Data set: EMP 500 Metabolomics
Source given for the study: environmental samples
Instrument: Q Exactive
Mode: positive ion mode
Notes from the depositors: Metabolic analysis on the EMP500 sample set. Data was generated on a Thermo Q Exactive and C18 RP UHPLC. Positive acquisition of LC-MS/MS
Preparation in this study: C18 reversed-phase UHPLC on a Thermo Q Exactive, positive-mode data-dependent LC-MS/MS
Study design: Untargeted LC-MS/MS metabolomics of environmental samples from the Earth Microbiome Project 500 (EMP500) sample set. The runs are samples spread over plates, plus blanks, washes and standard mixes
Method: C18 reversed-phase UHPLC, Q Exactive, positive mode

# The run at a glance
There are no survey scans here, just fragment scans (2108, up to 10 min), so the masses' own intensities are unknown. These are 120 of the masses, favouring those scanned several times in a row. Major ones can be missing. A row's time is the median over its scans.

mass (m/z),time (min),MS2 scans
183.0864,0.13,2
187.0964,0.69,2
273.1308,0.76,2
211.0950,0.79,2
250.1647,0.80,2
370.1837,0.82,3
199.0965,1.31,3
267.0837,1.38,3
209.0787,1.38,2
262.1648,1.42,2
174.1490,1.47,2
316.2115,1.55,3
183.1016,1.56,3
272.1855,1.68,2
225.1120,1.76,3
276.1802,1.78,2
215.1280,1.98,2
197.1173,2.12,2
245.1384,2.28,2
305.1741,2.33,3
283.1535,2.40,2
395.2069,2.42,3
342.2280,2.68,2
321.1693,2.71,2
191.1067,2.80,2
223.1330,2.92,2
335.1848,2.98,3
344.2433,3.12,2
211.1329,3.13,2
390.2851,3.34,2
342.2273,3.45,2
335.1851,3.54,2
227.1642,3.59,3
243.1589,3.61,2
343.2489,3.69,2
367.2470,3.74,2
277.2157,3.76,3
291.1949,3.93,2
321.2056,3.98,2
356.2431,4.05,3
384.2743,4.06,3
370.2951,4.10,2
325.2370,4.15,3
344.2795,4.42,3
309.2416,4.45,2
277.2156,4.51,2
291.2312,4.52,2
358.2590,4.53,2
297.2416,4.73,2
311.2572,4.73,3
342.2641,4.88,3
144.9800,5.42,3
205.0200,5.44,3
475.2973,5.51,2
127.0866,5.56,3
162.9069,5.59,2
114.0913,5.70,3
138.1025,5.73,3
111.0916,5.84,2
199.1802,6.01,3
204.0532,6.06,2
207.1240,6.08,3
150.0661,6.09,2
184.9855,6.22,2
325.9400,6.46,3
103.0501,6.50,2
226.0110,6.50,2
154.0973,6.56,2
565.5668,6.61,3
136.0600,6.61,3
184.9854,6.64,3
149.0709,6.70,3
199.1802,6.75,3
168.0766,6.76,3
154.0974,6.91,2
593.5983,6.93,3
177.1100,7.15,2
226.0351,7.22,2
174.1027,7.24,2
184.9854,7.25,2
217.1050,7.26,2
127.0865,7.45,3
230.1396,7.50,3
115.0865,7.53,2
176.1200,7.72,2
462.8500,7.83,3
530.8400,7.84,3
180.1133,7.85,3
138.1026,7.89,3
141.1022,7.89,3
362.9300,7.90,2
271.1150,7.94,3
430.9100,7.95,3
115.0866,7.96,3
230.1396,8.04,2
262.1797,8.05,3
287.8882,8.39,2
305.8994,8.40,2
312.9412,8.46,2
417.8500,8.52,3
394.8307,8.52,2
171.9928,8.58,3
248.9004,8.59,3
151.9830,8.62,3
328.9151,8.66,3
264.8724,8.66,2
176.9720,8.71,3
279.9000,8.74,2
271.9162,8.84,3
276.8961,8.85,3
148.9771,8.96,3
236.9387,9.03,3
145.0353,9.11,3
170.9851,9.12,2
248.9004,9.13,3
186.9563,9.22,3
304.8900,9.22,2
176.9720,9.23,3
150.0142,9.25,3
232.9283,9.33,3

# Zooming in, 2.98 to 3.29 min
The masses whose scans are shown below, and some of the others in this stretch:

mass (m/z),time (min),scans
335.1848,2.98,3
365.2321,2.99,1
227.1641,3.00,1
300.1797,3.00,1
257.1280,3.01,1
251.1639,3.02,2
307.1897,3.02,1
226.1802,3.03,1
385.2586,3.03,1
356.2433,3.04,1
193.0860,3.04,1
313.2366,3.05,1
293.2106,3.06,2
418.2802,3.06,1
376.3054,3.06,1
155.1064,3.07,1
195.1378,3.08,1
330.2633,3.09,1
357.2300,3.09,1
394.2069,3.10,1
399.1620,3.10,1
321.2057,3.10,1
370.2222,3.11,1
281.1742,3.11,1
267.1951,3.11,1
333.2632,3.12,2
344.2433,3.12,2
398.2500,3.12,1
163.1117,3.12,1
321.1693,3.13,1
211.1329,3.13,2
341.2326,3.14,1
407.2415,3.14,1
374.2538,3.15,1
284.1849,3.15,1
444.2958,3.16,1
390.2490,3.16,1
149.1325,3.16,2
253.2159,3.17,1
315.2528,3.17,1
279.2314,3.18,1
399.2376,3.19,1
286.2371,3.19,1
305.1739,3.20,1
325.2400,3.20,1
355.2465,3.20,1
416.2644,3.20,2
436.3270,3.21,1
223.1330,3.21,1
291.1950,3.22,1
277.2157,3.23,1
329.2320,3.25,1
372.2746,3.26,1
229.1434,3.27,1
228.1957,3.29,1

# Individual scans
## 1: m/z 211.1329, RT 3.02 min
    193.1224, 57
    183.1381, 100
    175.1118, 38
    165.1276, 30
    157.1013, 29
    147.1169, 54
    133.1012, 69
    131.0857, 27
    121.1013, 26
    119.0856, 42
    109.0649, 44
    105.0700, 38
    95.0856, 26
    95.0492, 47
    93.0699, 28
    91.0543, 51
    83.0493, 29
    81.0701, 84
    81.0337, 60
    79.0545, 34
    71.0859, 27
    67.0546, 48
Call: Fragments: 183.1381 C11H19O2+, 133.1012 C10H13+, 81.0701 C6H9+. Composition C12H19O3+; not identified further. (p = 1.00)

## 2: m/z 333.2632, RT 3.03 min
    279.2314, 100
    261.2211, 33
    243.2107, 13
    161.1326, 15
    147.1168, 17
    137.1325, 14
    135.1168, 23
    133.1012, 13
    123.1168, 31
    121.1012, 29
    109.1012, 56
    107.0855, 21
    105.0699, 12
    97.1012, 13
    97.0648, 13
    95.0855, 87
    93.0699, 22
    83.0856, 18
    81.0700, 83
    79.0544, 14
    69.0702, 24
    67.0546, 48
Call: Fragment formulas: 279.2314 C18H31O2+, 95.0855 C7H11+. Level 3: related to the [M+H]+ ion of 13,14-dihydro Prostaglandin F1-alpha, CCCCCC(O)CCC1C(O)CC(O)C1CCCCCCC(=O)O, with -C2H2 (-26.0157 Da). Formula C18H36O5, [M+H]+. Likely change: C2H2 fewer. The formula is firmer than the structure.

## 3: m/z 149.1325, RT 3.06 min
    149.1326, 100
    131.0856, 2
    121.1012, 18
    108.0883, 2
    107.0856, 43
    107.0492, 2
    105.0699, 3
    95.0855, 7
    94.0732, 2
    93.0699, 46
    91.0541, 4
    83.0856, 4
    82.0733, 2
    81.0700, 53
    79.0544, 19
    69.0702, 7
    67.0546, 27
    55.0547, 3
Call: Assigned ions: 107.0856 C8H11+, 93.0699 C7H9+, 81.0700 C6H9+, 67.0546 C5H7+. Composition C11H17+; not identified further. (p = 1.00)

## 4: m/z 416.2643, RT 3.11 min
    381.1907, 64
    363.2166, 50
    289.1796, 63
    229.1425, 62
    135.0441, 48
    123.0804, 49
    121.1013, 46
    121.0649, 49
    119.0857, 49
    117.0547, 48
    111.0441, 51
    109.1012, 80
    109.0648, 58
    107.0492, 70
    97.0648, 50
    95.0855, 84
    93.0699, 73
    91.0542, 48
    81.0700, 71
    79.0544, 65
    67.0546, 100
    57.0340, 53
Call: Assigned product ions: 95.0855 C7H11+, 67.0546 C5H7+. Likely formula C21H34O7 ([M+NH4]+, ion C21H38NO7+). (p = 0.94)

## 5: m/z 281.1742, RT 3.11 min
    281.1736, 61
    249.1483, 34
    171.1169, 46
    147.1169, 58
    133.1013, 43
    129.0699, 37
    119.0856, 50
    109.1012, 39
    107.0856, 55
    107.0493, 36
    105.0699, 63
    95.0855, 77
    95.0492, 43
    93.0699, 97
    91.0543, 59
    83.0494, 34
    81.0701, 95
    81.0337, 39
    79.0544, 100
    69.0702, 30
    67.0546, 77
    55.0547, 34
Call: Assigned ions: 93.0699 C7H9+, 79.0544 C6H7+. Composition C16H25O4+; not identified further. (p = 1.00)

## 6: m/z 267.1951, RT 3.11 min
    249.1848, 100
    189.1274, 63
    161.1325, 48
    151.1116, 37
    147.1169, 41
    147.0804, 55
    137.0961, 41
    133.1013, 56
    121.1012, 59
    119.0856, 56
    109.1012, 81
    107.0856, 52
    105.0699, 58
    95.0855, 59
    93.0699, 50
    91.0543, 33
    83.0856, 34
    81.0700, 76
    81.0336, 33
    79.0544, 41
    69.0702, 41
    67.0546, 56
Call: Fragments: 249.1848 C16H25O2+, 121.1012 C9H13+, 109.1012 C8H13+, 105.0699 C8H9+, 95.0855 C7H11+, 81.0700 C6H9+. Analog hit: FA 18:2;O3 | [M+H-2H2O]+ | delta -26.0157 | -C2H2. Ion formula C16H27O3+. Treat the relationship as a lead only.

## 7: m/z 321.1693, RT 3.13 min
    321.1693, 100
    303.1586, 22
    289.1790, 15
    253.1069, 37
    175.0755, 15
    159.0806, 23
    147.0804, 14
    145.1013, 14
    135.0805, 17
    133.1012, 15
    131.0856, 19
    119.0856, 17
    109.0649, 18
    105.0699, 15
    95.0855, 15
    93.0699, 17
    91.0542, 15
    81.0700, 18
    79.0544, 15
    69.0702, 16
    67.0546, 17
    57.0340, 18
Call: Peaks explained: 303.1586 C18H23O4+, 253.1069 C13H17O5+, 159.0806 C11H11O+, 131.0856 C10H11+. Composition C18H25O5+; not identified further. (p = 0.95)

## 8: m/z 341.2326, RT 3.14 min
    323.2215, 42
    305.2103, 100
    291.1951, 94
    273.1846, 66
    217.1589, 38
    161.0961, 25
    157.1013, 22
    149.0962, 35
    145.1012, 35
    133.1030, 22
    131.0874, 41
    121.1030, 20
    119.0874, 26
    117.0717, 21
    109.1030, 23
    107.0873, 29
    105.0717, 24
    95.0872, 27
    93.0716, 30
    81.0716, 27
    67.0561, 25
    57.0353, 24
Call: Composition C19H33O5+; not identified further. Another ion of the same compound would help confirm this. Some main peaks are unassigned, so the spectrum may be mixed.

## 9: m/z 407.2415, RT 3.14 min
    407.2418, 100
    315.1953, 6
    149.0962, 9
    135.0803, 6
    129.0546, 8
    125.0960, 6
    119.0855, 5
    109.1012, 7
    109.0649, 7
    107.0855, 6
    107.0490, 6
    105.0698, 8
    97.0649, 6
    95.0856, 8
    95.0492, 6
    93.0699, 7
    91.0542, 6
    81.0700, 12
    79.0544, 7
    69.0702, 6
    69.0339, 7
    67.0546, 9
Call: Ion formula probably C21H36NaO6+. A better scan would help confirm this. (p = 0.81)

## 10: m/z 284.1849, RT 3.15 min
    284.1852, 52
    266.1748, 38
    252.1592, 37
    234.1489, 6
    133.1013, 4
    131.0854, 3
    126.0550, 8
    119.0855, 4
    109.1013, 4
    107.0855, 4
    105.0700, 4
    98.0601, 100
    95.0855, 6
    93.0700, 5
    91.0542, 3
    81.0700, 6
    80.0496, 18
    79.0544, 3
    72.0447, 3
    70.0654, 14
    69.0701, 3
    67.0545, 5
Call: Fragment formulas: 266.1748 C15H24NO3+, 252.1592 C14H22NO3+, 98.0601 C5H8NO+, 80.0496 C5H6N+. Composition C15H26NO4+; not identified further. (p = 0.99)

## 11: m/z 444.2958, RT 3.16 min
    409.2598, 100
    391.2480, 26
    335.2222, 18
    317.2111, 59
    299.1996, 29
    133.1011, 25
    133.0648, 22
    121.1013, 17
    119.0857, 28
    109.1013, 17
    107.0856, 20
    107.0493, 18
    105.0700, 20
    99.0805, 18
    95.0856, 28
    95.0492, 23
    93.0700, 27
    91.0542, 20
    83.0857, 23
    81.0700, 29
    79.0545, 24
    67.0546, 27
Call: Assigned product ions: 409.2598 C23H37O6+, 317.2111 C20H29O3+. Ion formula probably C23H42NO7+. (p = 0.59)

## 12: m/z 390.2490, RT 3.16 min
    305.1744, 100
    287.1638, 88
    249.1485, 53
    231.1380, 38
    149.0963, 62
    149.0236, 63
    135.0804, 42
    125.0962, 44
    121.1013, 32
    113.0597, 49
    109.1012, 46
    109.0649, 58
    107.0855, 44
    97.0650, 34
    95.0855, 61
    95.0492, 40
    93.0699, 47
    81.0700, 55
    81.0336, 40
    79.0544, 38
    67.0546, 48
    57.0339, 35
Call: Ion formula probably C19H36NO7+. The call may need more than this one scan. (p = 0.54)

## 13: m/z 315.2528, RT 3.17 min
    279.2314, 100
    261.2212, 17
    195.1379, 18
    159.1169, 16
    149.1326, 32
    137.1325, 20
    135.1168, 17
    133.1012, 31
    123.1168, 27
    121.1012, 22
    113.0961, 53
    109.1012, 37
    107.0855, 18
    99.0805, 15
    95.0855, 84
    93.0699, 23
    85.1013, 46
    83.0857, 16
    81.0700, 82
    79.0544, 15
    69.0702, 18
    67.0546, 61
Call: Elutes with scan 2, and the two masses fit one molecule, C18H36O5, as [M+H]+ there and [M+H-H2O]+ here. That would make the ion C18H35O4+.

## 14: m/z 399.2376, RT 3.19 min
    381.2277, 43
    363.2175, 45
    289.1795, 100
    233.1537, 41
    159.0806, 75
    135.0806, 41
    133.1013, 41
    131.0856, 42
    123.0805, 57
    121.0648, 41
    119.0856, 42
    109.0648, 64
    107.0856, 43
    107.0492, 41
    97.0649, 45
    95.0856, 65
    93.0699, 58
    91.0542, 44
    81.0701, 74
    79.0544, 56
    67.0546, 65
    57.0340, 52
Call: Elutes with scan 4, and together they fit one molecule, C21H34O7, as [M+NH4]+ there and [M+H]+ here. The ion is then C21H35O7+.

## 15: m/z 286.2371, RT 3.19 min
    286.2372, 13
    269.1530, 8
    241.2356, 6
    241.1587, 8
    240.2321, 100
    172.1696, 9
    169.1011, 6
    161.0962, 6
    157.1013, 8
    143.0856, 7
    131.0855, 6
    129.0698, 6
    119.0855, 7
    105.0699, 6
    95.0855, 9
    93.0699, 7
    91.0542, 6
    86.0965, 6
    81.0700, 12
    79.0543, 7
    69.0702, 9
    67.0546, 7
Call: Fragments: 240.2321 C15H30NO+, 172.1696 C10H22NO+, 95.0855 C7H11+, 81.0700 C6H9+. Likely formula C16H31NO3 ([M+H]+, ion C16H32NO3+). (p = 0.79)

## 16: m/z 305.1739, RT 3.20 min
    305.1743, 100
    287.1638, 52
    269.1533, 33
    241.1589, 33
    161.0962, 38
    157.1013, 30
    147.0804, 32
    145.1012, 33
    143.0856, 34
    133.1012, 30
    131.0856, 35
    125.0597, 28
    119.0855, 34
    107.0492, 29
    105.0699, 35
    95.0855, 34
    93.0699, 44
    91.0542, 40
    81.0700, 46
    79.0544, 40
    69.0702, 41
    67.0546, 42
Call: Fragment formulas: 287.1638 C18H23O3+, 93.0699 C7H9+, 81.0700 C6H9+, 67.0546 C5H7+. Composition C18H25O4+; not identified further. (p = 1.00)

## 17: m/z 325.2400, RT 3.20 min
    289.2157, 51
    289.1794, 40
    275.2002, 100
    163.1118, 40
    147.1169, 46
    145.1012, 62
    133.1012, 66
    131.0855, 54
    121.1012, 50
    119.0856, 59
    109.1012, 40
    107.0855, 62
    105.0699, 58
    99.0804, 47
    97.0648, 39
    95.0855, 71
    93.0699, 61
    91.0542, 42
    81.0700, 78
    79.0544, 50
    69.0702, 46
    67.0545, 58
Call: By mass alone: 133.1012 C10H13+, 107.0855 C8H11+, 95.0855 C7H11+, 93.0699 C7H9+, 81.0700 C6H9+.

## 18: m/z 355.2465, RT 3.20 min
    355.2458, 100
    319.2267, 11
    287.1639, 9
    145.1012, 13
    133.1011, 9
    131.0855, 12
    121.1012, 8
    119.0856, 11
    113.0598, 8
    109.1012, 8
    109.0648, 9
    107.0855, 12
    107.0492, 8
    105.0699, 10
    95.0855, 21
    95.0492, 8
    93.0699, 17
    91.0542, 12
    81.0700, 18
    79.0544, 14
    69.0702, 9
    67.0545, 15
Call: Ion formula probably C20H35O5+. Another ion of the same compound would help confirm this. (p = 0.73)

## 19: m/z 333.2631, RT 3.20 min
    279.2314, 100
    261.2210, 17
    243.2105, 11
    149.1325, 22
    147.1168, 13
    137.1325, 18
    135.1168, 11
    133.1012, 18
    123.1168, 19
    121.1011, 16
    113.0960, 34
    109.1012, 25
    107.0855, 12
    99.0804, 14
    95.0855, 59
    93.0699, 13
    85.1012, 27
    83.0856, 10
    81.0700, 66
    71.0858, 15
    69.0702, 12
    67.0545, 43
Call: Assigned product ions: 279.2314 C18H31O2+, 95.0855 C7H11+, 81.0700 C6H9+, 67.0545 C5H7+. Likely formula C18H36O5 ([M+H]+, ion C18H37O5+). (p = 0.99). Likely class: Fatty Acyls.
Chance of each structure for C18H36O5 [M+H]+: CCCCCC(O)C(O)CC(O)CCCCCCCCC(=O)O (in silico): 0.05; 9,10,13-trihydroxystearic acid, CCCCCC(O)CCC(O)C(O)CCCCCCCC(=O)O: 0.04; 9,12,13-trihydroxyoctadecanoic acid, CCCCCC(O)C(O)CCC(O)CCCCCCCC(=O)O (in silico): 0.03; none of these: 0.88

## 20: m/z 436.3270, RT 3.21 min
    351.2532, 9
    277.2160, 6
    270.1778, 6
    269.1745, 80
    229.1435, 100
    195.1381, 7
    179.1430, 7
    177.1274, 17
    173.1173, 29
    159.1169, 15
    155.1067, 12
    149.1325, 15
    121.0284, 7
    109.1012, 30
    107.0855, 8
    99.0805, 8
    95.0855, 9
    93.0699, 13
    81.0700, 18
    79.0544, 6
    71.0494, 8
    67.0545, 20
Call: Peaks explained: 229.1435 C12H21O4+, 109.1012 C8H13+. Likely formula C22H42O7 ([M+NH4]+, ion C22H46NO7+). (p = 0.86)

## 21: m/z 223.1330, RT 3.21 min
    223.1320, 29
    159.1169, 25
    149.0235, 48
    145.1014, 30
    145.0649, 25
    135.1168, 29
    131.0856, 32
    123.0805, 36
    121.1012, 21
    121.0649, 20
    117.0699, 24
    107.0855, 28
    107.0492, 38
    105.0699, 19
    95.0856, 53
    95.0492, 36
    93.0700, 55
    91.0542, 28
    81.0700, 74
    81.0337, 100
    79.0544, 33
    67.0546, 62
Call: Fragments: 81.0700 C6H9+, 81.0337 C5H5O+. Composition C13H19O3+; not identified further. (p = 1.00)

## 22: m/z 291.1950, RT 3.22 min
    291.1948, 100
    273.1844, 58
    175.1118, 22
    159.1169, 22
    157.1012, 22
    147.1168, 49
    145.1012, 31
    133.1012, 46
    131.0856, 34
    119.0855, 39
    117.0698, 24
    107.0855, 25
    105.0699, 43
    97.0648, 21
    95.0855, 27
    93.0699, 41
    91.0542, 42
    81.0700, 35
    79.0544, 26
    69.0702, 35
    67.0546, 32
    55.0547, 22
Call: Peaks explained: 273.1844 C18H25O2+, 147.1168 C11H15+. Composition C18H27O3+; not identified further. (p = 1.00)

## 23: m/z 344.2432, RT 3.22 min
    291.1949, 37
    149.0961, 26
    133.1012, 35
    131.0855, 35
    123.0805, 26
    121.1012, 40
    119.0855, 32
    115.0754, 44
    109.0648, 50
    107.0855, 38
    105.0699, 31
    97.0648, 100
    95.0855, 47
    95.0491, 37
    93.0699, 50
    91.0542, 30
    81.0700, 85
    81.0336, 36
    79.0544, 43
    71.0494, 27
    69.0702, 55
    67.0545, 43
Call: Fragments: 97.0648 C6H9O+, 93.0699 C7H9+, 81.0700 C6H9+, 69.0702 C5H9+. Likely formula C18H30O5 ([M+NH4]+, ion C18H34NO5+). (p = 0.94)

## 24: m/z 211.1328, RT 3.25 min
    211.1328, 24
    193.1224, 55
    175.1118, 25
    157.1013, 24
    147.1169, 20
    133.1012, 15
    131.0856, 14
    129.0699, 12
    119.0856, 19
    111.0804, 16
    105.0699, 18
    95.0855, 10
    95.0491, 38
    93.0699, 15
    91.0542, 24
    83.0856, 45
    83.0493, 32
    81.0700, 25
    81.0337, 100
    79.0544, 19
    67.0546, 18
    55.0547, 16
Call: Composition C12H19O3+; not identified further. (p = 1.00)

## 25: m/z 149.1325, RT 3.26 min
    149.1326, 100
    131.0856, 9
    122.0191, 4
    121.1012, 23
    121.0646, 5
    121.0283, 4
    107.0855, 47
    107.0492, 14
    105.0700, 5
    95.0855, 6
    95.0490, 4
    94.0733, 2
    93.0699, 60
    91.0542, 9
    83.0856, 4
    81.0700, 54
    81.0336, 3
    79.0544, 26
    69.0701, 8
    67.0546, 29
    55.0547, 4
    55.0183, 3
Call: Peaks explained: 107.0855 C8H11+, 93.0699 C7H9+, 81.0700 C6H9+, 67.0546 C5H7+. Composition C11H17+; not identified further. (p = 1.00)

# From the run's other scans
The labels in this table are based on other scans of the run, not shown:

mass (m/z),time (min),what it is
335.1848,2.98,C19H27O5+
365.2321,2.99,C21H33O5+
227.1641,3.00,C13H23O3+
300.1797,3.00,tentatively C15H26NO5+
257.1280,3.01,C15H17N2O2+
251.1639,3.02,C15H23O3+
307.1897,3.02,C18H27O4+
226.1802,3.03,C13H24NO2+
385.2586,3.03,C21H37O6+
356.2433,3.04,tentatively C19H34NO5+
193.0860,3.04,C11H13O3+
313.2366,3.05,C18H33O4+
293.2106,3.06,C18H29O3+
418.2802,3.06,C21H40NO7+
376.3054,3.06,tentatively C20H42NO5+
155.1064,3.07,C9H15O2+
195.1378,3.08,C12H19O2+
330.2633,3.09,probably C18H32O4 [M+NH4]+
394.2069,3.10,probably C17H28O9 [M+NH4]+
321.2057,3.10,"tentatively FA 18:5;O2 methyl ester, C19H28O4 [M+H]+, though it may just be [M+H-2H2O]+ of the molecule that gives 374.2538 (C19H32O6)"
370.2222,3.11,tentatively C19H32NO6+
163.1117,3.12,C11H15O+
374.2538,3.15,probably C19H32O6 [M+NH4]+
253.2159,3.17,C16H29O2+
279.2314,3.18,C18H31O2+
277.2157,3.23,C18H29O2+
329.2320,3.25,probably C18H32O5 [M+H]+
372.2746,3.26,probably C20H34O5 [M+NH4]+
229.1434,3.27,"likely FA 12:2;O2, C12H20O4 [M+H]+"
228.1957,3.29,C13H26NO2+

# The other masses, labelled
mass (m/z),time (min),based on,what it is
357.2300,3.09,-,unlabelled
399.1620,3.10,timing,probably [M+Na]+ of the molecule that gives 394.2069 (C17H28O9)
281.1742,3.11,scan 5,C16H25O4+
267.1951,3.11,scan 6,C16H27O3+
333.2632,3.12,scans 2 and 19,probably C18H36O5 [M+H]+
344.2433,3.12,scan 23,probably C18H30O5 [M+NH4]+
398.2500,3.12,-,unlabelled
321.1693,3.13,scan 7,C18H25O5+
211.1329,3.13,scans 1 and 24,C12H19O3+
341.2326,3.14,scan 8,probably C19H33O5+ (the spectrum may be mixed)
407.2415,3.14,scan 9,tentatively C21H36NaO6+
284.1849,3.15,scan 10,C15H26NO4+
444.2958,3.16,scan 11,tentatively C23H42NO7+
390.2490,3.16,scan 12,tentatively C19H36NO7+
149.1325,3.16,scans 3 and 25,C11H17+
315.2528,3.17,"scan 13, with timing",probably [M+H-H2O]+ of the molecule that gives 333.2632 (C18H36O5)
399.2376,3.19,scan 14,probably C21H34O7 [M+H]+
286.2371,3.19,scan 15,probably C16H31NO3 [M+H]+
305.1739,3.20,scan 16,C18H25O4+
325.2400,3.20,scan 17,unlabelled
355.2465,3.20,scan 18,tentatively C20H35O5+
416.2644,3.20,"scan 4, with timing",probably [M+NH4]+ of the molecule that gives 399.2376 (C21H34O7)
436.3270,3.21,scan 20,probably C22H42O7 [M+NH4]+
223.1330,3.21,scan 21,C13H19O3+
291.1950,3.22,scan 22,C18H27O3+

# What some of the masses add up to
- At 3.10 min, 2 masses probably come from one molecule, C17H28O9: 394.2069 [M+NH4]+ and 399.1620 [M+Na]+.
- At 3.12 min, 2 masses probably come from one molecule, C18H36O5: 333.2632 [M+H]+ and 315.2528 [M+H-H2O]+.
- At 3.19 min, 2 masses probably come from one molecule, C21H34O7: 399.2376 [M+H]+ and 416.2644 [M+NH4]+.